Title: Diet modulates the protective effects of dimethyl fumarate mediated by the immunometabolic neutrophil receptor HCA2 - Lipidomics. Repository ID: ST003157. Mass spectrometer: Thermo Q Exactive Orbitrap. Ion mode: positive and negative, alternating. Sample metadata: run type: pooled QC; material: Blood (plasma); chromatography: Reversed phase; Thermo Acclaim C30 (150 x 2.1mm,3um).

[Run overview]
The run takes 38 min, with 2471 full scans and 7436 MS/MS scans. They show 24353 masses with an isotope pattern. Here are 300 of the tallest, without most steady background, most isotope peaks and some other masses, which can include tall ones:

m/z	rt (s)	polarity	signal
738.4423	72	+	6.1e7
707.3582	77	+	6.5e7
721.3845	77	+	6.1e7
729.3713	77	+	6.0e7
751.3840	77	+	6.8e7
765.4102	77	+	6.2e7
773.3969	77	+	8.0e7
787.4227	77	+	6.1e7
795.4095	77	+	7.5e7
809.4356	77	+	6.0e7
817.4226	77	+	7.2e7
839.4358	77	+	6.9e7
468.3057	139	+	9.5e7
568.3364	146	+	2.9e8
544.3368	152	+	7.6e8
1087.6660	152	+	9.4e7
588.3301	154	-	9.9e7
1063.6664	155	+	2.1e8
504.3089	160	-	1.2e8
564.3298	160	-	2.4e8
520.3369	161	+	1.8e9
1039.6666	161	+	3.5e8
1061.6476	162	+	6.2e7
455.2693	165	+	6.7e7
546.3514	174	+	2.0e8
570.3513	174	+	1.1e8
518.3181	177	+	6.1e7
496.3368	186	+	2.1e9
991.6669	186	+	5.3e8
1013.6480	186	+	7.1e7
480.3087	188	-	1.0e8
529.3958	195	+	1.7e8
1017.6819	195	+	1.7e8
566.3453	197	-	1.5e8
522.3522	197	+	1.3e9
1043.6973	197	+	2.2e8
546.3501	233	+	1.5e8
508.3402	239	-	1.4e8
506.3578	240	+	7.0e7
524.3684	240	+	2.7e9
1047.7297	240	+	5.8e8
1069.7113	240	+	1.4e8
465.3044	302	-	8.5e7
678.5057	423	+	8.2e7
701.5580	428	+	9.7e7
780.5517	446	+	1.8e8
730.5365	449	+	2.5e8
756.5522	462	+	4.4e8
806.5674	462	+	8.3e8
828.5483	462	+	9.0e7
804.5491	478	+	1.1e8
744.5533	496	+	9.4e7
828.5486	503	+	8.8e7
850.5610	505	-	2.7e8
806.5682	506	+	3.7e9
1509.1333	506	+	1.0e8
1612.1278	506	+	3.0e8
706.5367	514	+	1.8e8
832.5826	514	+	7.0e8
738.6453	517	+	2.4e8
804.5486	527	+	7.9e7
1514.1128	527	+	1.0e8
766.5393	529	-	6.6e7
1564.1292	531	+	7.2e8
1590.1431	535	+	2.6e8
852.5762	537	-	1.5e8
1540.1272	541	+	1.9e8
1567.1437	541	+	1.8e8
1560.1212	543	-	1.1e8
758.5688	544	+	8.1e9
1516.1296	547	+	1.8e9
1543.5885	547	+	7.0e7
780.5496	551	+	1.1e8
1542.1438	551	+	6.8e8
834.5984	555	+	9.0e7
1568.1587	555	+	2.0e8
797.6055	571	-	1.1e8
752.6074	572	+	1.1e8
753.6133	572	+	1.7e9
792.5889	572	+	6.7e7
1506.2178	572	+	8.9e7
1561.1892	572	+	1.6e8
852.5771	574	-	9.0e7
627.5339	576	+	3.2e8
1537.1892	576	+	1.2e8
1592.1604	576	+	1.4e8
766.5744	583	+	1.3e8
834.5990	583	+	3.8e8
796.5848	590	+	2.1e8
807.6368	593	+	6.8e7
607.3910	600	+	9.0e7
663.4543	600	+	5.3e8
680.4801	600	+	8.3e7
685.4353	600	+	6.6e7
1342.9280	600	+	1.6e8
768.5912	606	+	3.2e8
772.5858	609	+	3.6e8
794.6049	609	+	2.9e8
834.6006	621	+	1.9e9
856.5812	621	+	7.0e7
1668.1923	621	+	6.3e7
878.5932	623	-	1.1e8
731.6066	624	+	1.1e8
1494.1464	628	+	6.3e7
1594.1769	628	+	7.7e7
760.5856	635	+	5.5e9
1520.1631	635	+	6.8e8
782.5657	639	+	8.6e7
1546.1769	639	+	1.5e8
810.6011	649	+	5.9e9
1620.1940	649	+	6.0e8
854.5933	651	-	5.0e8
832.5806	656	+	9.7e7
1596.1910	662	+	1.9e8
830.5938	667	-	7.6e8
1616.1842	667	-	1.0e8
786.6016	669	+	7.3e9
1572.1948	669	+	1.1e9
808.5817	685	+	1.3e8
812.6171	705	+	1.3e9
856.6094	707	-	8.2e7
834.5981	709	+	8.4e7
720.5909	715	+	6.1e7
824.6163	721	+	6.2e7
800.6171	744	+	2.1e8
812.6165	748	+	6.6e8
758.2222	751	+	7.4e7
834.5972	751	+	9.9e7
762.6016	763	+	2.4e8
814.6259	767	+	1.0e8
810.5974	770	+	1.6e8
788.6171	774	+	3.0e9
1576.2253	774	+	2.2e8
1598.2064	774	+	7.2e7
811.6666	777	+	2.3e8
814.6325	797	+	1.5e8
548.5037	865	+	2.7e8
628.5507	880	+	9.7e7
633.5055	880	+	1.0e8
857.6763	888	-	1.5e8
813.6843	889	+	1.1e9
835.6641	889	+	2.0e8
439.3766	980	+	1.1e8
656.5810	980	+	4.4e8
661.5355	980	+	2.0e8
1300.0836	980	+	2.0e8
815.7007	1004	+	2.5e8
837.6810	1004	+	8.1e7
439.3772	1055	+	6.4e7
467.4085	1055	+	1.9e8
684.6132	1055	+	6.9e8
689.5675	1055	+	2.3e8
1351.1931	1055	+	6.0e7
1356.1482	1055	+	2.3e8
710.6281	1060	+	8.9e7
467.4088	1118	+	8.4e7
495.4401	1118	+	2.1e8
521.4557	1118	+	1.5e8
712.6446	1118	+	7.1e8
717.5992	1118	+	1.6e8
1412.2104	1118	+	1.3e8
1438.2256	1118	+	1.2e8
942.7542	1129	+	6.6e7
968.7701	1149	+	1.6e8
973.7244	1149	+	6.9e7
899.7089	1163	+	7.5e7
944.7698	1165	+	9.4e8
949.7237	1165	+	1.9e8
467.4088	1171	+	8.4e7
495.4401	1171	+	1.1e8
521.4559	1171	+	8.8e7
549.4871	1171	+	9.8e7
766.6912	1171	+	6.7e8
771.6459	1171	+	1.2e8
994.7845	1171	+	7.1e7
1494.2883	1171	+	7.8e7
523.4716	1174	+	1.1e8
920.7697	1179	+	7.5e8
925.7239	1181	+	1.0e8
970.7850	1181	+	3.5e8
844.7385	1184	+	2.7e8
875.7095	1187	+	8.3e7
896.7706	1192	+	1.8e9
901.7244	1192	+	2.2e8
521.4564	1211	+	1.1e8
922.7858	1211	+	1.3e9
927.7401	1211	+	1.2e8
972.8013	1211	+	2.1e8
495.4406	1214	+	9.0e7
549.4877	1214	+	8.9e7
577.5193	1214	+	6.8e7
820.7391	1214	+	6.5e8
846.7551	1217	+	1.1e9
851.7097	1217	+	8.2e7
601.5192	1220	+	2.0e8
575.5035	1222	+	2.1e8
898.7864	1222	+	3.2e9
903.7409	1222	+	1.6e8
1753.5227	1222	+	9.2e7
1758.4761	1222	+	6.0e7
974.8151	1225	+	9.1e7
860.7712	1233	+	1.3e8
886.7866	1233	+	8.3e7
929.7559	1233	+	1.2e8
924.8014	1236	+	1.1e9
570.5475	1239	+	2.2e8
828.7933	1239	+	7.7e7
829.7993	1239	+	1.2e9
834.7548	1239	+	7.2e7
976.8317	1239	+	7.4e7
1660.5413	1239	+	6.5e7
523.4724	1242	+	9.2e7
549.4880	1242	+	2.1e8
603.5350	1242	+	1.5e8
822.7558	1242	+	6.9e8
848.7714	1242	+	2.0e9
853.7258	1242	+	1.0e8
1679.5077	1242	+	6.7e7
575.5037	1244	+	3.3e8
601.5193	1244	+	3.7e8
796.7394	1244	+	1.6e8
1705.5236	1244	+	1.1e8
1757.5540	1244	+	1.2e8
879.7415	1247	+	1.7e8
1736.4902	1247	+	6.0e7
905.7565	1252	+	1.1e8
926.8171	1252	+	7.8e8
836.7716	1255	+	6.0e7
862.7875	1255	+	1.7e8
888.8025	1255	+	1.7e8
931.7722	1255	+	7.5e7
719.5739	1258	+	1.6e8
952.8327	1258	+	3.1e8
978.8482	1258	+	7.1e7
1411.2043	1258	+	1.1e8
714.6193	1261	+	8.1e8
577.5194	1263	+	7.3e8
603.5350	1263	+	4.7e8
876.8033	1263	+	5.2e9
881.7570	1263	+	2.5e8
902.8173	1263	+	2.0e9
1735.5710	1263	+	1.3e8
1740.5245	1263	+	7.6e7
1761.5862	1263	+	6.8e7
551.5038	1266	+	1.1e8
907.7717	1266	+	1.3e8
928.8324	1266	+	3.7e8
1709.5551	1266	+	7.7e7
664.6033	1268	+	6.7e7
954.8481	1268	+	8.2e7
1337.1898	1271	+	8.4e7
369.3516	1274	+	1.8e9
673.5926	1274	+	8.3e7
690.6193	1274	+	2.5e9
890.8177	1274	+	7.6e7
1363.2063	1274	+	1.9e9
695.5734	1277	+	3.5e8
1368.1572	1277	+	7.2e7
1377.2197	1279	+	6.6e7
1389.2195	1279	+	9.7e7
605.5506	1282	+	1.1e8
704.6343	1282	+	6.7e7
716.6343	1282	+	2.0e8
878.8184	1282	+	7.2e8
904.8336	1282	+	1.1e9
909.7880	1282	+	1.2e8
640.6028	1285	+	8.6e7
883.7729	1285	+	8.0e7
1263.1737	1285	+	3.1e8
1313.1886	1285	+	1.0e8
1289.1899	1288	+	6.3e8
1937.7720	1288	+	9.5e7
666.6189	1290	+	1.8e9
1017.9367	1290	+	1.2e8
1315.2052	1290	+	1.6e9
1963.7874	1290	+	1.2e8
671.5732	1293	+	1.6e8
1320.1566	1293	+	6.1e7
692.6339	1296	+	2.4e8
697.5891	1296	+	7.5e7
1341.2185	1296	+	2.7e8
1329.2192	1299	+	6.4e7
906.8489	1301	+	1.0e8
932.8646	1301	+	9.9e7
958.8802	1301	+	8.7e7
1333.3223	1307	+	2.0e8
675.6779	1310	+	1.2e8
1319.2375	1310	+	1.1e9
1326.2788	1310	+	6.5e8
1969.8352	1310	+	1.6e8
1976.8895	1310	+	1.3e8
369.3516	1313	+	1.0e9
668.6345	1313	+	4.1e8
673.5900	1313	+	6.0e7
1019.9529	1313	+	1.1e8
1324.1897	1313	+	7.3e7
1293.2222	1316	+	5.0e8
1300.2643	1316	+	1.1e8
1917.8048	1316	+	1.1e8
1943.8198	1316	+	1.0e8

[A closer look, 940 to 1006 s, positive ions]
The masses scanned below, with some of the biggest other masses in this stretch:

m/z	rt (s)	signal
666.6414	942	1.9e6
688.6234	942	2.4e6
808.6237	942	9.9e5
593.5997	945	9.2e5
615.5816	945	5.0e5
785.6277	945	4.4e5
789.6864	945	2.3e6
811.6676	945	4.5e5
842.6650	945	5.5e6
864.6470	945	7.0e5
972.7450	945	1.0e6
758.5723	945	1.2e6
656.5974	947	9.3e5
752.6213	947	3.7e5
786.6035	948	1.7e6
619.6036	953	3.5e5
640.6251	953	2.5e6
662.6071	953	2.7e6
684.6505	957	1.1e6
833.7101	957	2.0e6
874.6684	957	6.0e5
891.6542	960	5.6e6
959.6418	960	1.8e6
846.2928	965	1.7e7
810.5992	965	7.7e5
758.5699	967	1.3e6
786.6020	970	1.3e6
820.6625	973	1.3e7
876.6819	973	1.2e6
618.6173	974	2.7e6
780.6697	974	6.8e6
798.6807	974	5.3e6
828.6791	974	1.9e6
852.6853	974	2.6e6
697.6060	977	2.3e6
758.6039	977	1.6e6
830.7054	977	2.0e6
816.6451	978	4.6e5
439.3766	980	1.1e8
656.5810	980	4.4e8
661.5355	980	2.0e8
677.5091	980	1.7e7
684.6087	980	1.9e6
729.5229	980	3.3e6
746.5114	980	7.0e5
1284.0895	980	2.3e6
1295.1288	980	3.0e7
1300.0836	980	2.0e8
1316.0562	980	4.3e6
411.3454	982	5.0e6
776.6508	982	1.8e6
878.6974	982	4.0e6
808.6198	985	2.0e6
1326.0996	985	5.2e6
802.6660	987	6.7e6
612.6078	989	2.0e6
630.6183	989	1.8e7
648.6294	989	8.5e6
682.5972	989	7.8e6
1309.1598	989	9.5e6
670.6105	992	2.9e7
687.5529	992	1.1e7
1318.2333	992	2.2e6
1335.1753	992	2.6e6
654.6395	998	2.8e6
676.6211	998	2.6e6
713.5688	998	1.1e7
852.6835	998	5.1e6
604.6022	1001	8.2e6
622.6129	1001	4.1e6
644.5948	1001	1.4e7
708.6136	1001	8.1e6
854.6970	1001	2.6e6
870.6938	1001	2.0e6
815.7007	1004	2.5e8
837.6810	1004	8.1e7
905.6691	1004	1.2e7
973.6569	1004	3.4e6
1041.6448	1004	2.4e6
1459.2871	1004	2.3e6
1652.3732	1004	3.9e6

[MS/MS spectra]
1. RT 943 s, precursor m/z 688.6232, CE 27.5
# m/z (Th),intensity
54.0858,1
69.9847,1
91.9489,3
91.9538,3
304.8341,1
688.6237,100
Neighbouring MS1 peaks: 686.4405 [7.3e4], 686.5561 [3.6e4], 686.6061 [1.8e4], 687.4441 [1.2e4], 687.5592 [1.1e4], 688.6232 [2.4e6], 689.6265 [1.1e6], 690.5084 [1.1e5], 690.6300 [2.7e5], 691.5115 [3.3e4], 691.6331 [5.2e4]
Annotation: The ion is C42H83NNaO4+. Another ion of the same compound would help confirm this.

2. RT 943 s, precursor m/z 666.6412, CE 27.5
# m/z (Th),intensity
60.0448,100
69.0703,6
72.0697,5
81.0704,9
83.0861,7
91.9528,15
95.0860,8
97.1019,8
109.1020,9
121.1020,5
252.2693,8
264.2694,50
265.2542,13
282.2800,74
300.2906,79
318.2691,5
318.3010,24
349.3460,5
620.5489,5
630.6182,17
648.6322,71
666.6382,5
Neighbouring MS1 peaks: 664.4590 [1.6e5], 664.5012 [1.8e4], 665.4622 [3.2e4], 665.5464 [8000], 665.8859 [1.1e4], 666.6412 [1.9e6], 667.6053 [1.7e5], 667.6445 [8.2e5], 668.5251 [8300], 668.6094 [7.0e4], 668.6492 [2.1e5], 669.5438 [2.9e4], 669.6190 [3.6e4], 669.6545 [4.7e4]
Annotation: Ion C42H84NO4+, likely [M+H]+ of C42H83NO4; structure open. Estimated probability 0.94. Likely class: Sphingolipids.
Annotated peaks: 60.0448 = C2H6NO+; 69.0703 = C5H9+; 81.0704 = C6H9+; 83.0861 = C6H11+; 95.0860 = C7H11+; 97.1019 = C7H13+; 109.1020 = C8H13+; 121.1020 = C9H13+; 252.2693 = C17H34N+; 264.2694 = C18H34N+; 265.2542 = C18H33O+; 282.2800 = C18H36NO+; 300.2906 = C18H38NO2+; 318.3010 = C18H40NO3+; 349.3460 = C24H45O+; 630.6182 = C42H80NO2+; 648.6322 = C42H82NO3+; 666.6382 = C42H84NO4+ (precursor)

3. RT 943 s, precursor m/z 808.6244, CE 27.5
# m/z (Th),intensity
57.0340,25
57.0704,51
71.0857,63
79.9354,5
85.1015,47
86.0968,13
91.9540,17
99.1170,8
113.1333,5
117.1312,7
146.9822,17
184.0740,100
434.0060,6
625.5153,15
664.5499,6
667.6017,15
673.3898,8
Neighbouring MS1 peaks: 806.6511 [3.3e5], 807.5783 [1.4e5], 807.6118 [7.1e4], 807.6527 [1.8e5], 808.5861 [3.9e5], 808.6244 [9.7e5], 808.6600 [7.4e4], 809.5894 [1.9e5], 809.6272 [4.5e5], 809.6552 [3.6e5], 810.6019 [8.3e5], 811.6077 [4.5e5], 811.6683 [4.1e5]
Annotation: By mass alone: 113.1333 C8H17+, 99.1170 C7H15+, 86.0968 C5H12N+, 85.1015 C6H13+, 71.0857 C5H11+, 57.0704 C4H9+, 57.0340 C3H5O+.

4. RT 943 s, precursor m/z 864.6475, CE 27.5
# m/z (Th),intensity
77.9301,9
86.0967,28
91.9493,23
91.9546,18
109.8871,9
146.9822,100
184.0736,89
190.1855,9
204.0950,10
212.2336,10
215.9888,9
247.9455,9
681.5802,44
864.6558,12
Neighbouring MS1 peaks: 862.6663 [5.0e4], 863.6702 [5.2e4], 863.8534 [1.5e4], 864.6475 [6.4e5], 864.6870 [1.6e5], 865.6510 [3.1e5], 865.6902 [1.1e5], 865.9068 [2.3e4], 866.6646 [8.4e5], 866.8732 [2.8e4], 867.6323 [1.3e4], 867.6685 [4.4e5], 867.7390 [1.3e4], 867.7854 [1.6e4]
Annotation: [M+Na]+ of PC 40:2, C48H92NO8P. Another ion of the same compound would help confirm this. Estimated probability 0.92.
Annotated peaks: 86.0967 = C5H12N+; 146.9822 = C2H5NaO4P+; 215.9888 = CH8NNaO8P+; 864.6558 = C48H92NNaO8P+ (precursor)

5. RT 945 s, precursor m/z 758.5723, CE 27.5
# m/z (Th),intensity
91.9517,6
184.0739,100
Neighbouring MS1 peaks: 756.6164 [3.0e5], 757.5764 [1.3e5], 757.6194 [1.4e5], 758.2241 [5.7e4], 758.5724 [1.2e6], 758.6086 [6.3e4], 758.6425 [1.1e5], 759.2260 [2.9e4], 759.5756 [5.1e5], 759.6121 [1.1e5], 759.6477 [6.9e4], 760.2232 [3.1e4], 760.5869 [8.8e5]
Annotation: [M+H]+ of PC 34:2, C42H80NO8P (rule-based lipid annotation).
Annotated peaks: 184.0739 = C5H15NO4P+

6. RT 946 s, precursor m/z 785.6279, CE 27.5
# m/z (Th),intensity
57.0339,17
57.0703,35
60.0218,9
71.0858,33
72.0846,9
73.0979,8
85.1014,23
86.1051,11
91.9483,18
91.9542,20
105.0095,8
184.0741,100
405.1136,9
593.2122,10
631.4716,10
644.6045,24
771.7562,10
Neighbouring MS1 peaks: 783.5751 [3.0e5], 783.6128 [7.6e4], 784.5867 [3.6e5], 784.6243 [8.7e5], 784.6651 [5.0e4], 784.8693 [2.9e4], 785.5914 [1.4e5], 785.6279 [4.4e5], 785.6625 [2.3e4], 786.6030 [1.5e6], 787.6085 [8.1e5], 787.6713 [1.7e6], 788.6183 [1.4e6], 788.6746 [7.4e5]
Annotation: By mass alone: 85.1014 C6H13+, 71.0858 C5H11+, 57.0703 C4H9+, 57.0339 C3H5O+.

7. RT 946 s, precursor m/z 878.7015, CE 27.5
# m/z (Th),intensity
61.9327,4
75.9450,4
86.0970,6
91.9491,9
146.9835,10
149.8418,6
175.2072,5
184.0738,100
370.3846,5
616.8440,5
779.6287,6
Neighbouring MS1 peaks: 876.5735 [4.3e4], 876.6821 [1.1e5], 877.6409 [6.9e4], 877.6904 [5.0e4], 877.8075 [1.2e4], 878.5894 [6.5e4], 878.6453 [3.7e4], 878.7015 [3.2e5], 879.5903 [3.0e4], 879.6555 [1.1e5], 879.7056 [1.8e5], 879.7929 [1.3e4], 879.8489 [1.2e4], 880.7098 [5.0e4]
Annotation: Ion C52H97NO7P+, likely [M+H]+ of C52H96NO7P; structure open. A better scan would help confirm this. Estimated probability 0.75.
Annotated peaks: 86.0970 = C5H12N+; 184.0738 = C5H15NO4P+

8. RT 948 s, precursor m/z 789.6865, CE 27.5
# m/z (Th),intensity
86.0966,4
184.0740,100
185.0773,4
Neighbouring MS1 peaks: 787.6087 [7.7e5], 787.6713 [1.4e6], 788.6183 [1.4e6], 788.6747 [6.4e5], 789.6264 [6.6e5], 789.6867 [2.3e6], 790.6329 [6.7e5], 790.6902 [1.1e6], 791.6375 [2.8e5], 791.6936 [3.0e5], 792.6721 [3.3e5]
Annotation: Fragments are those of a sphingomyelin. Mass fits SM 40:0;O2, C45H93N2O6P, as [M+H]+.
Annotated peaks: 184.0740 = C5H15NO4P+

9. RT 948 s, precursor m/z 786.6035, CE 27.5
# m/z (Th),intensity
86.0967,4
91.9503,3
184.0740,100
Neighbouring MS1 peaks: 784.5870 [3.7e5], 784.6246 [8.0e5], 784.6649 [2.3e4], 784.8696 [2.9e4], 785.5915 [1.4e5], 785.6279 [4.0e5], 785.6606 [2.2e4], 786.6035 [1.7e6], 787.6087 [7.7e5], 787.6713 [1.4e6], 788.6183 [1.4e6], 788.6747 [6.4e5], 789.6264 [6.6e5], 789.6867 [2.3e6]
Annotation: The ion is C44H85NO8P+. Estimated probability 1.00. Likely class: Glycerophospholipids.
Annotated peaks: 184.0740 = C5H15NO4P+

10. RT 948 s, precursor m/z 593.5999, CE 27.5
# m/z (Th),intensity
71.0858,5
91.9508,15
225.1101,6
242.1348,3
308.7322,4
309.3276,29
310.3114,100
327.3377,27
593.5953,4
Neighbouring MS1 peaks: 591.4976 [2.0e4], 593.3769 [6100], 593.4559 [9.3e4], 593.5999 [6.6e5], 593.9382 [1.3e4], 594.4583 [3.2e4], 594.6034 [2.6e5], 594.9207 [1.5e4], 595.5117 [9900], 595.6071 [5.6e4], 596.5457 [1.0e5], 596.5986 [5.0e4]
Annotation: [M+H]+ of C38H76N2O2; probably CCCCCCCCCCCCCCCCCC(=O)NCCNC(=O)CCCCCCCCCCCCCCCCC or a near isomer. Estimated probability 0.74. Likely class: Fatty Acyls.
Annotated peaks: 71.0858 = C5H11+; 309.3276 = C20H41N2+; 310.3114 = C20H40NO+; 327.3377 = C20H43N2O+; 593.5953 = C38H77N2O2+ (precursor)

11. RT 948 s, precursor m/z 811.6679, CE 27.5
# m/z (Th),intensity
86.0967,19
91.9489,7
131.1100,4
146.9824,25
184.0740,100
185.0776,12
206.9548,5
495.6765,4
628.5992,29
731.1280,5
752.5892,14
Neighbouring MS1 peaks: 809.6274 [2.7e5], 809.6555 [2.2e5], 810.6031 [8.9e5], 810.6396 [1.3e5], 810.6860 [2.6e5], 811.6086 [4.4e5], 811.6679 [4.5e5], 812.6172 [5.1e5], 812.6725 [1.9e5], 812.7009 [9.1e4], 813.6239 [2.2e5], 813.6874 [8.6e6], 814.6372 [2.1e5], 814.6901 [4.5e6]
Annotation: Appears at about the same time as scan 8, and together they fit one molecule, C45H93N2O6P, as [M+H]+ there and [M+Na]+ here. So this ion is probably C45H93N2NaO6P+.
Annotated peaks: 86.0967 = C5H12N+; 146.9824 = C2H5NaO4P+

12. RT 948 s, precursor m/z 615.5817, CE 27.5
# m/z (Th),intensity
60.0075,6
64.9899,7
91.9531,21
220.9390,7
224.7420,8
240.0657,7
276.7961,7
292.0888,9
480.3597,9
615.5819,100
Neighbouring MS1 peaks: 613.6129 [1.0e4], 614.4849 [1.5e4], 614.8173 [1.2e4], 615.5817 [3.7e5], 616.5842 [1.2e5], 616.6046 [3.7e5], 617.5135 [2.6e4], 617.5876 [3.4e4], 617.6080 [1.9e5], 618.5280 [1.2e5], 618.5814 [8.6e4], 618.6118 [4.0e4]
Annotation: Comes out with scan 10, and together they fit one molecule, C38H76N2O2, as [M+H]+ there and [M+Na]+ here. That would make the ion C38H76N2NaO2+.

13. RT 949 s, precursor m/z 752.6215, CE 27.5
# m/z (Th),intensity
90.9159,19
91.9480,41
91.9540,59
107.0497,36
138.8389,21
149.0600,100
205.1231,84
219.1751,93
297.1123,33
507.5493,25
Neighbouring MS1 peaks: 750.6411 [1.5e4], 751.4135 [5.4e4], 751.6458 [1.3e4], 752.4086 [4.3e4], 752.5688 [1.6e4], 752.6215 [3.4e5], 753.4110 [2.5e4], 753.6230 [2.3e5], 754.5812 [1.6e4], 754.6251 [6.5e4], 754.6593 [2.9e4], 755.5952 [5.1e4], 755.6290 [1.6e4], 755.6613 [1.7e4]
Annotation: Ion formula probably C48H82NO5+. A better scan would help confirm this. Estimated probability 0.75.
Annotated peaks: 107.0497 = C7H7O+; 149.0600 = C9H9O2+; 205.1231 = C13H17O2+; 219.1751 = C15H23O+; 297.1123 = C18H17O4+; 507.5493 = C35H71O+

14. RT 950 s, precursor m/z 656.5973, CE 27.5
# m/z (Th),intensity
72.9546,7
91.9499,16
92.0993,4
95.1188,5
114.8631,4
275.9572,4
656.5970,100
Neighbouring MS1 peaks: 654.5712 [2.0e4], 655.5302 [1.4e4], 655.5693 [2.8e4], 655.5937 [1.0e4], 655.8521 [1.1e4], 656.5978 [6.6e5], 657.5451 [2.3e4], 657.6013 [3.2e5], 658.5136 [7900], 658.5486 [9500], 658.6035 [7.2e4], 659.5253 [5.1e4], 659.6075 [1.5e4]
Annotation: Reads as inorganic or metal-containing ion. Estimated probability 0.65.

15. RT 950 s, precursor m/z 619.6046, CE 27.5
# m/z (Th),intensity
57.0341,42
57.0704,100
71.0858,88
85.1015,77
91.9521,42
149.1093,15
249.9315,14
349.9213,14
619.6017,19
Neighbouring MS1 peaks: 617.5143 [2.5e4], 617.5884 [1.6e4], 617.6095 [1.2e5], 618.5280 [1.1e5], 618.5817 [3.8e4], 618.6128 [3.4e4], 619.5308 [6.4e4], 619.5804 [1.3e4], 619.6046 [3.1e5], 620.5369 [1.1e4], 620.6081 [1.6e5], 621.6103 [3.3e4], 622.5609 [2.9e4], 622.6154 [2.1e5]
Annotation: Ranked ion formulas (unconfirmed): C41H79O3+, score 0.53. The first would be C41H78O3 as [M+H]+. Assuming C41H79O3+: fragment formulas: 85.1015 C6H13+, 71.0858 C5H11+, 57.0704 C4H9+, 57.0341 C3H5O+.

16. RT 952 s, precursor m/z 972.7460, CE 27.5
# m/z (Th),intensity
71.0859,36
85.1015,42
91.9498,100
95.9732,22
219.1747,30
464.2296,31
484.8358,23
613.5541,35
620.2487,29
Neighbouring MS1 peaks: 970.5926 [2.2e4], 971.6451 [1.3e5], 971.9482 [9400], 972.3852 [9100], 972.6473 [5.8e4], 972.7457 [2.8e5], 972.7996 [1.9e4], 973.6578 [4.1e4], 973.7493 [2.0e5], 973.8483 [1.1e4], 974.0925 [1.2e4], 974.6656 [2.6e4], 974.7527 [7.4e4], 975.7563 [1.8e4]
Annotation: By mass alone: 85.1015 C6H13+, 71.0859 C5H11+.

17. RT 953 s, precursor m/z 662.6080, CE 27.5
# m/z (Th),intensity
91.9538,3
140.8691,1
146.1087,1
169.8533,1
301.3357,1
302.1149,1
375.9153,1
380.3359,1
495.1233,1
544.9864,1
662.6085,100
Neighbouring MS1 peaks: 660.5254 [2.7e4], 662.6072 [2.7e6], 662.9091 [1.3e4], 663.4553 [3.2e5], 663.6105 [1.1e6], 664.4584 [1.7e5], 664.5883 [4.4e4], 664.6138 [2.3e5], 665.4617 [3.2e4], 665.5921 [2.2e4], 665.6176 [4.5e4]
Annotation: The ion is C40H81NNaO4+. Another ion of the same compound would help confirm this.

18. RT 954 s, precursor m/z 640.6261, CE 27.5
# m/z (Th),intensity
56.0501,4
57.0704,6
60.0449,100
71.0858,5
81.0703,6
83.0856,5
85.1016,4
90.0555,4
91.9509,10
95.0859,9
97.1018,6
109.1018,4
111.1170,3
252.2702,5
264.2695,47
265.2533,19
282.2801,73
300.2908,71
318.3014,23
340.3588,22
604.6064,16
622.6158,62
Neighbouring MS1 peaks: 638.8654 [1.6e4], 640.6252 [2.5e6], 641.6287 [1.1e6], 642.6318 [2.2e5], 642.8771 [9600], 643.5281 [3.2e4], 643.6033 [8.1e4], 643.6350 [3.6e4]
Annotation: Tentatively the lipid Cer 40:0;O3 (C40H81NO4, [M+H]+). Estimated probability 0.61.
Annotated peaks: 57.0704 = C4H9+; 60.0449 = C2H6NO+; 71.0858 = C5H11+; 81.0703 = C6H9+; 83.0856 = C6H11+; 85.1016 = C6H13+; 95.0859 = C7H11+; 97.1018 = C7H13+; 252.2702 = C17H34N+; 264.2695 = C18H34N+; 265.2533 = C18H33O+; 282.2801 = C18H36NO+; 300.2908 = C18H38NO2+; 318.3014 = C18H40NO3+; 340.3588 = C22H46NO+; 604.6064 = C40H78NO2+; 622.6158 = C40H80NO3+

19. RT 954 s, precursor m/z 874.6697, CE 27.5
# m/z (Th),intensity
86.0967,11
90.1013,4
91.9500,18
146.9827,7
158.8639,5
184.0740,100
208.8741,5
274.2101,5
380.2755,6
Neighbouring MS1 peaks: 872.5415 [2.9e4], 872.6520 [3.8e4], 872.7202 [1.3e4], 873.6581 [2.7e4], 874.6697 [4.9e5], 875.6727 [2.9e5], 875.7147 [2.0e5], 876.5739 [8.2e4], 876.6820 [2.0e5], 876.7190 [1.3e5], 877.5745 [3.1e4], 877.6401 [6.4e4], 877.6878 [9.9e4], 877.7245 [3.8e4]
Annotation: Likely the lipid PC O-44:7 (C52H92NO7P, [M+H]+). A better scan would help confirm this. Estimated probability 0.84.
Annotated peaks: 86.0967 = C5H12N+; 184.0740 = C5H15NO4P+

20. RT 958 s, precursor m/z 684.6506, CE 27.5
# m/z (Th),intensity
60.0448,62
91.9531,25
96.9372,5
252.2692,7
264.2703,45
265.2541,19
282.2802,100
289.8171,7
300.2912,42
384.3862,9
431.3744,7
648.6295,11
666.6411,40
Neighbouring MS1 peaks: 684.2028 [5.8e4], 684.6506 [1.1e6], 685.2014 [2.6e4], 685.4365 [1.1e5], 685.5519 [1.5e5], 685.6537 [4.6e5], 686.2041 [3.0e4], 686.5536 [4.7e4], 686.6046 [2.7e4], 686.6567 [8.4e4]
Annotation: The ion is C42H86NO5+. Estimated probability 1.00. Likely class: Sphingolipids.
Annotated peaks: 60.0448 = C2H6NO+; 252.2692 = C17H34N+; 264.2703 = C18H34N+; 265.2541 = C18H33O+; 282.2802 = C18H36NO+; 300.2912 = C18H38NO2+; 384.3862 = C24H50NO2+; 431.3744 = C25H51O5+; 648.6295 = C42H82NO3+; 666.6411 = C42H84NO4+

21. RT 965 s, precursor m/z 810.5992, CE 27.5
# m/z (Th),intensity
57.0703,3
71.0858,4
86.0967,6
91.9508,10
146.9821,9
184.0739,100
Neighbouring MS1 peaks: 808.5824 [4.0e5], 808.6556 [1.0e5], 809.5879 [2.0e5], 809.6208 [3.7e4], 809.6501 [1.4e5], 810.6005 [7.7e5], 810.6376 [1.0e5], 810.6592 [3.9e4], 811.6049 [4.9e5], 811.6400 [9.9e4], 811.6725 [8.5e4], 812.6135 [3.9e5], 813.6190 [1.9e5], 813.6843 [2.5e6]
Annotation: Ion C46H85NO8P+, likely [M+H]+ of C46H84NO8P; structure open. Estimated probability 0.95. Likely class: Glycerophospholipids.
Annotated peaks: 71.0858 = C5H11+; 86.0967 = C5H12N+; 184.0739 = C5H15NO4P+

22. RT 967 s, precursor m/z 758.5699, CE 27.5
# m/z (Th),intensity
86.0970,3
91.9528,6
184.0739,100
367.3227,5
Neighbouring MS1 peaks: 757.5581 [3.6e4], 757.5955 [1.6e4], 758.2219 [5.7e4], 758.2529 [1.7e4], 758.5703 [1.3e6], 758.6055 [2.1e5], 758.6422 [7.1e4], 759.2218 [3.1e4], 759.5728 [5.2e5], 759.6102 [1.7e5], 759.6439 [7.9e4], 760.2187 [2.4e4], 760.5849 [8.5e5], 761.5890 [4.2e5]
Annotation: phosphatidylcholine; PC 34:2; C42H80NO8P; [M+H]+.
Annotated peaks: 184.0739 = C5H15NO4P+; 367.3227 = C23H43O3+

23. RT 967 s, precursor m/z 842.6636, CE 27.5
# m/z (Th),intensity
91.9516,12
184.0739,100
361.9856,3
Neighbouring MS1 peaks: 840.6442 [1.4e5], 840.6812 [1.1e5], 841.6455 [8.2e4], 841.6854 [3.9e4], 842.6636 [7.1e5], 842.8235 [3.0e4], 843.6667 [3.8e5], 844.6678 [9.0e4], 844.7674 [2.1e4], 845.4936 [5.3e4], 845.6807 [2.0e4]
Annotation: This mass peaks at the same time as that of scan 4, and the two masses fit one molecule, C48H92NO8P, as [M+Na]+ there and [M+H]+ here. Level 3: PC 40:2 | C48H92NO8P | [M+H]+.
Annotated peaks: 184.0739 = C5H15NO4P+

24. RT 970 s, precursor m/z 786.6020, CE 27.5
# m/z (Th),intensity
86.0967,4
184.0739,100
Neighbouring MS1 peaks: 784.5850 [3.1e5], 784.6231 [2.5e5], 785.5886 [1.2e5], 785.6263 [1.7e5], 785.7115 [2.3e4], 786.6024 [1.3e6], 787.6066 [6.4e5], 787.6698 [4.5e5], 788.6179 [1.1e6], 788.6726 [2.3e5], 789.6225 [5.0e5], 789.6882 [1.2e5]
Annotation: Level 3: PC 36:2 | C44H84NO8P | [M+H]+.
Annotated peaks: 86.0967 = C5H12N+; 184.0739 = C5H15NO4P+

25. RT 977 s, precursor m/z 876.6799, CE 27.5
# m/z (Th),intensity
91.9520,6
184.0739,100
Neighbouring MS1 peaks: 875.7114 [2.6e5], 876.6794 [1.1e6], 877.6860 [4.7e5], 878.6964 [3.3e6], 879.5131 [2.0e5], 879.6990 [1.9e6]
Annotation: [M+H]+ of PC O-44:6, C52H94NO7P (rule-based lipid annotation). Only the total of carbons and double bonds is known.
Annotated peaks: 184.0739 = C5H15NO4P+

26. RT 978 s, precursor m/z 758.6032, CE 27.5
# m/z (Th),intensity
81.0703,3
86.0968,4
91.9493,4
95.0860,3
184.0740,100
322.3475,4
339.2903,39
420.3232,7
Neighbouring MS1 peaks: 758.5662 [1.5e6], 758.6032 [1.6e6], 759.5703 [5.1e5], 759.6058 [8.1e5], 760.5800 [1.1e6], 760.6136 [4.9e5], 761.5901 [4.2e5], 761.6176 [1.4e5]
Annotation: The ion is C43H85NO7P+. Estimated probability 0.99. Likely class: Glycerophospholipids.
Annotated peaks: 184.0740 = C5H15NO4P+; 322.3475 = C22H44N+; 339.2903 = C21H39O3+; 420.3232 = C22H47NO4P+

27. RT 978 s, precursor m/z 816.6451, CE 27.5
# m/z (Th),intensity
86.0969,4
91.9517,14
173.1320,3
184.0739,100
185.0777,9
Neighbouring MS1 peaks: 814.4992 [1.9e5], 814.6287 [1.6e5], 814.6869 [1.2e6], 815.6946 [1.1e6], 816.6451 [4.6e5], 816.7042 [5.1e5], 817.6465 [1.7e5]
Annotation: Ion C46H91NO8P+, likely [M+H]+ of C46H90NO8P; structure open. Estimated probability 0.98. Likely class: Glycerophospholipids.
Annotated peaks: 184.0739 = C5H15NO4P+

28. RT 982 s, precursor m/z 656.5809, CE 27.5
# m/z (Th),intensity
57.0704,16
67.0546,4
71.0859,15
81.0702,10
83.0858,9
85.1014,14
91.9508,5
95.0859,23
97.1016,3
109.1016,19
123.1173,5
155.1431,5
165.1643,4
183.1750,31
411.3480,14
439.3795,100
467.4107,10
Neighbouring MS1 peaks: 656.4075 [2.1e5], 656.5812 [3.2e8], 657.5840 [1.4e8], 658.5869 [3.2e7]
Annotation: Level 3: TG 36:0 | C39H74O6 | [M+NH4]+.
Annotated peaks: 57.0704 = C4H9+; 71.0859 = C5H11+; 81.0702 = C6H9+; 83.0858 = C6H11+; 85.1014 = C6H13+; 95.0859 = C7H11+; 109.1016 = C8H13+; 123.1173 = C9H15+; 155.1431 = C10H19O+; 165.1643 = C12H21+; 183.1750 = C12H23O+; 411.3480 = C25H47O4+; 439.3795 = C27H51O4+; 467.4107 = C29H55O4+

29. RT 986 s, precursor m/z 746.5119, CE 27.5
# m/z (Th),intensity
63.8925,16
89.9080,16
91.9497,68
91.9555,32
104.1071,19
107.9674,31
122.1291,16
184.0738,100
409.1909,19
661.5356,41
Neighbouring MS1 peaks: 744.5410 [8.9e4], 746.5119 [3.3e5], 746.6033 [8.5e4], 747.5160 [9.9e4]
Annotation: Formula only (level 4): ion C43H73NO7P+; adduct uncertain.
Annotated peaks: 104.1071 = C5H14NO+; 184.0738 = C5H15NO4P+

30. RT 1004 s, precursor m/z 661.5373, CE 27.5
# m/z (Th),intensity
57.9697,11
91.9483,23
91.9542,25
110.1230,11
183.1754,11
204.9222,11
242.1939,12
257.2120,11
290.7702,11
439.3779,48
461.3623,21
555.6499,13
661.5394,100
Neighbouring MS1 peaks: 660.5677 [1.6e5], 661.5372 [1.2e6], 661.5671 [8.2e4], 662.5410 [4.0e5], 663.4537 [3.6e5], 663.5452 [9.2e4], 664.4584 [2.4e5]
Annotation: This mass peaks at the same time as that of scan 28, and the two masses fit one molecule, C39H74O6, as [M+NH4]+ there and [M+Na]+ here. That would make the ion C39H74NaO6+.

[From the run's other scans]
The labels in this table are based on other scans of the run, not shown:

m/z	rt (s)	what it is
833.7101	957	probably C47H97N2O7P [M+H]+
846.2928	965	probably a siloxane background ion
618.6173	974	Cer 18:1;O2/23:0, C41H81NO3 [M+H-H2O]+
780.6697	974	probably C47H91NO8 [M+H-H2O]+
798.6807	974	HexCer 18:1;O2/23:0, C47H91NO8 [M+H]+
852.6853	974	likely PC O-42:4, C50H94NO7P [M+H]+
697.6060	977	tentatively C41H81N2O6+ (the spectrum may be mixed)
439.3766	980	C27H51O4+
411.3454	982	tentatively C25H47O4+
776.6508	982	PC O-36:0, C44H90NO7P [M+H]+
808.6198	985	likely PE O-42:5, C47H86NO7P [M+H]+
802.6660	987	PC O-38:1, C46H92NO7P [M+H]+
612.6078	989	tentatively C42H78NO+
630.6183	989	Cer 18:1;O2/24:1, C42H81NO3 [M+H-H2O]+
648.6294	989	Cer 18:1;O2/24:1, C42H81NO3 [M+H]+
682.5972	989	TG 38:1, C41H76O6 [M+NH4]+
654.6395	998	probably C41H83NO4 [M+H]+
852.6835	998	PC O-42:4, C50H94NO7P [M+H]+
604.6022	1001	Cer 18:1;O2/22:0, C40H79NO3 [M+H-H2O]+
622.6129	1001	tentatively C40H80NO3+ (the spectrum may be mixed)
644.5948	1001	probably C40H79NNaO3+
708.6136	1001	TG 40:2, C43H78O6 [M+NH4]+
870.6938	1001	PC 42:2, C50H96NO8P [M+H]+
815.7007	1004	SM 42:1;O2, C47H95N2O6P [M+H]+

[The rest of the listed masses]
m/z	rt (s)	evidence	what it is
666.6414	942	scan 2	probably C42H83NO4 [M+H]+
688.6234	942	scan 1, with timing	probably [M+Na]+ of the molecule that gives 666.6414 (C42H83NO4)
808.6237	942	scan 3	unassigned
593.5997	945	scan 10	likely CCCCCCCCCCCCCCCCCC(=O)NCCNC(=O)CCCCCCCCCCCCCCCCC or an isomer, C38H76N2O2 [M+H]+, usually a lab contaminant
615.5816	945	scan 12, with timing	probably [M+Na]+ of the molecule that gives 593.5997 (C38H76N2O2), usually a lab contaminant
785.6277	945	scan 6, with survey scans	probably an isotope peak of 784.6244
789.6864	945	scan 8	SM 40:0;O2, C45H93N2O6P [M+H]+
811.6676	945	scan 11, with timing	probably [M+Na]+ of the molecule that gives 789.6864 (SM 40:0;O2)
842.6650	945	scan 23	PC 40:2, C48H92NO8P [M+H]+
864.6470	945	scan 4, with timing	probably [M+Na]+ of the molecule that gives 842.6650 (PC 40:2)
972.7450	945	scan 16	unassigned
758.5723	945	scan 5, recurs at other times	PC 34:2, C42H80NO8P [M+H]+ (perhaps background, or a peak's tail)
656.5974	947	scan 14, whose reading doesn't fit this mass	unassigned
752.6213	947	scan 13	tentatively C48H82NO5+
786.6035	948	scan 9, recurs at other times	C44H85NO8P+ (perhaps background, or a peak's tail)
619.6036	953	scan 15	unassigned
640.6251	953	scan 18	tentatively Cer 40:0;O3, C40H81NO4 [M+H]+
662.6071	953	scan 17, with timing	probably [M+Na]+ of the molecule that gives 640.6251 (tentatively Cer 40:0;O3)
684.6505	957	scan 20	C42H86NO5+
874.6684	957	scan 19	likely PC O-44:7, C52H92NO7P [M+H]+
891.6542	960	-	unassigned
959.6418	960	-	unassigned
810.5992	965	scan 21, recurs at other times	probably C46H84NO8P [M+H]+ (perhaps background, or a peak's tail)
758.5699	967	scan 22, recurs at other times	PC 34:2, C42H80NO8P [M+H]+ (perhaps background, or a peak's tail)
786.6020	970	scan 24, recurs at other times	PC 36:2, C44H84NO8P [M+H]+ (perhaps background, or a peak's tail)
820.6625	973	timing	probably [M+Na]+ of the molecule that gives 798.6807 (HexCer 18:1;O2/23:0)
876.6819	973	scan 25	PC O-44:6, C52H94NO7P [M+H]+
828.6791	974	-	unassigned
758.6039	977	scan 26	C43H85NO7P+
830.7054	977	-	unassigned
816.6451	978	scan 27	probably C46H90NO8P [M+H]+
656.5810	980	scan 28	TG 36:0, C39H74O6 [M+NH4]+
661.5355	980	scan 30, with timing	probably [M+Na]+ of the molecule that gives 656.5810 (TG 36:0)
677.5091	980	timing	probably [M+K]+ of the molecule that gives 656.5810 (TG 36:0)
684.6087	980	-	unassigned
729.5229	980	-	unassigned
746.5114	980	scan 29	C43H73NO7P+
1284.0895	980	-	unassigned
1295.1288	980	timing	probably [2M+NH4]+ of the molecule that gives 656.5810 (TG 36:0)
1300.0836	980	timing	probably [2M+Na]+ of the molecule that gives 656.5810 (TG 36:0)
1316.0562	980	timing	probably [2M+K]+ of the molecule that gives 656.5810 (TG 36:0)
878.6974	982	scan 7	probably C52H96NO7P [M+H]+
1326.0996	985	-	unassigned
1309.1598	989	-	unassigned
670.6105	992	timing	probably [M+Na]+ of the molecule that gives 648.6294 (Cer 18:1;O2/24:1)
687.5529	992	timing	probably [M+Na]+ of the molecule that gives 682.5972 (TG 38:1)
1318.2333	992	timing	probably [2M+Na]+ of the molecule that gives 648.6294 (Cer 18:1;O2/24:1)
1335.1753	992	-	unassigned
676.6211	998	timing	probably [M+Na]+ of the molecule that gives 654.6395 (C41H83NO4)
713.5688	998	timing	probably [M+Na]+ of the molecule that gives 708.6136 (TG 40:2)
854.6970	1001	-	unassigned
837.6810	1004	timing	probably [M+Na]+ of the molecule that gives 815.7007 (SM 42:1;O2)
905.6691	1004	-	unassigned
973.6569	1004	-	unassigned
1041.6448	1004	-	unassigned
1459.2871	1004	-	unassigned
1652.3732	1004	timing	probably [2M+Na]+ of the molecule that gives 815.7007 (SM 42:1;O2)

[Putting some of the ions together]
- At 942 s, 2 masses probably come from one molecule, C42H83NO4: 666.6414 [M+H]+ and 688.6234 [M+Na]+.
- At 945 s, 2 masses probably come from one molecule, PC 40:2 (C48H92NO8P): 842.6650 [M+H]+ and 864.6470 [M+Na]+.
- At 945 s, 2 masses probably come from one molecule, SM 40:0;O2 (C45H93N2O6P): 789.6864 [M+H]+ and 811.6676 [M+Na]+.
- At 945 s, 2 masses probably come from one molecule, likely CCCCCCCCCCCCCCCCCC(=O)NCCNC(=O)CCCCCCCCCCCCCCCCC or an isomer (C38H76N2O2), usually a lab contaminant: 593.5997 [M+H]+ and 615.5816 [M+Na]+.
- At 953 s, 2 masses probably come from one molecule, tentatively Cer 40:0;O3 (C40H81NO4): 640.6251 [M+H]+ and 662.6071 [M+Na]+.
- At 974 s, 2 masses probably come from one molecule, HexCer 18:1;O2/23:0 (C47H91NO8): 798.6807 [M+H]+ and 820.6625 [M+Na]+.
- At 980 s, 6 masses probably come from one molecule, TG 36:0 (C39H74O6): 656.5810 [M+NH4]+, 661.5355 [M+Na]+, 677.5091 [M+K]+, 1300.0836 [2M+Na]+, 1295.1288 [2M+NH4]+ and 1316.0562 [2M+K]+.
- At 989 s, 3 masses probably come from one molecule, Cer 18:1;O2/24:1 (C42H81NO3): 648.6294 [M+H]+, 670.6105 [M+Na]+ and 1318.2333 [2M+Na]+.
- At 989 s, 2 masses probably come from one molecule, TG 38:1 (C41H76O6): 682.5972 [M+NH4]+ and 687.5529 [M+Na]+.
- At 998 s, 2 masses probably come from one molecule, C41H83NO4: 654.6395 [M+H]+ and 676.6211 [M+Na]+.
- At 1001 s, 2 masses probably come from one molecule, TG 40:2 (C43H78O6): 708.6136 [M+NH4]+ and 713.5688 [M+Na]+.
- At 1004 s, 3 masses probably come from one molecule, SM 42:1;O2 (C47H95N2O6P): 815.7007 [M+H]+, 837.6810 [M+Na]+ and 1652.3732 [2M+Na]+.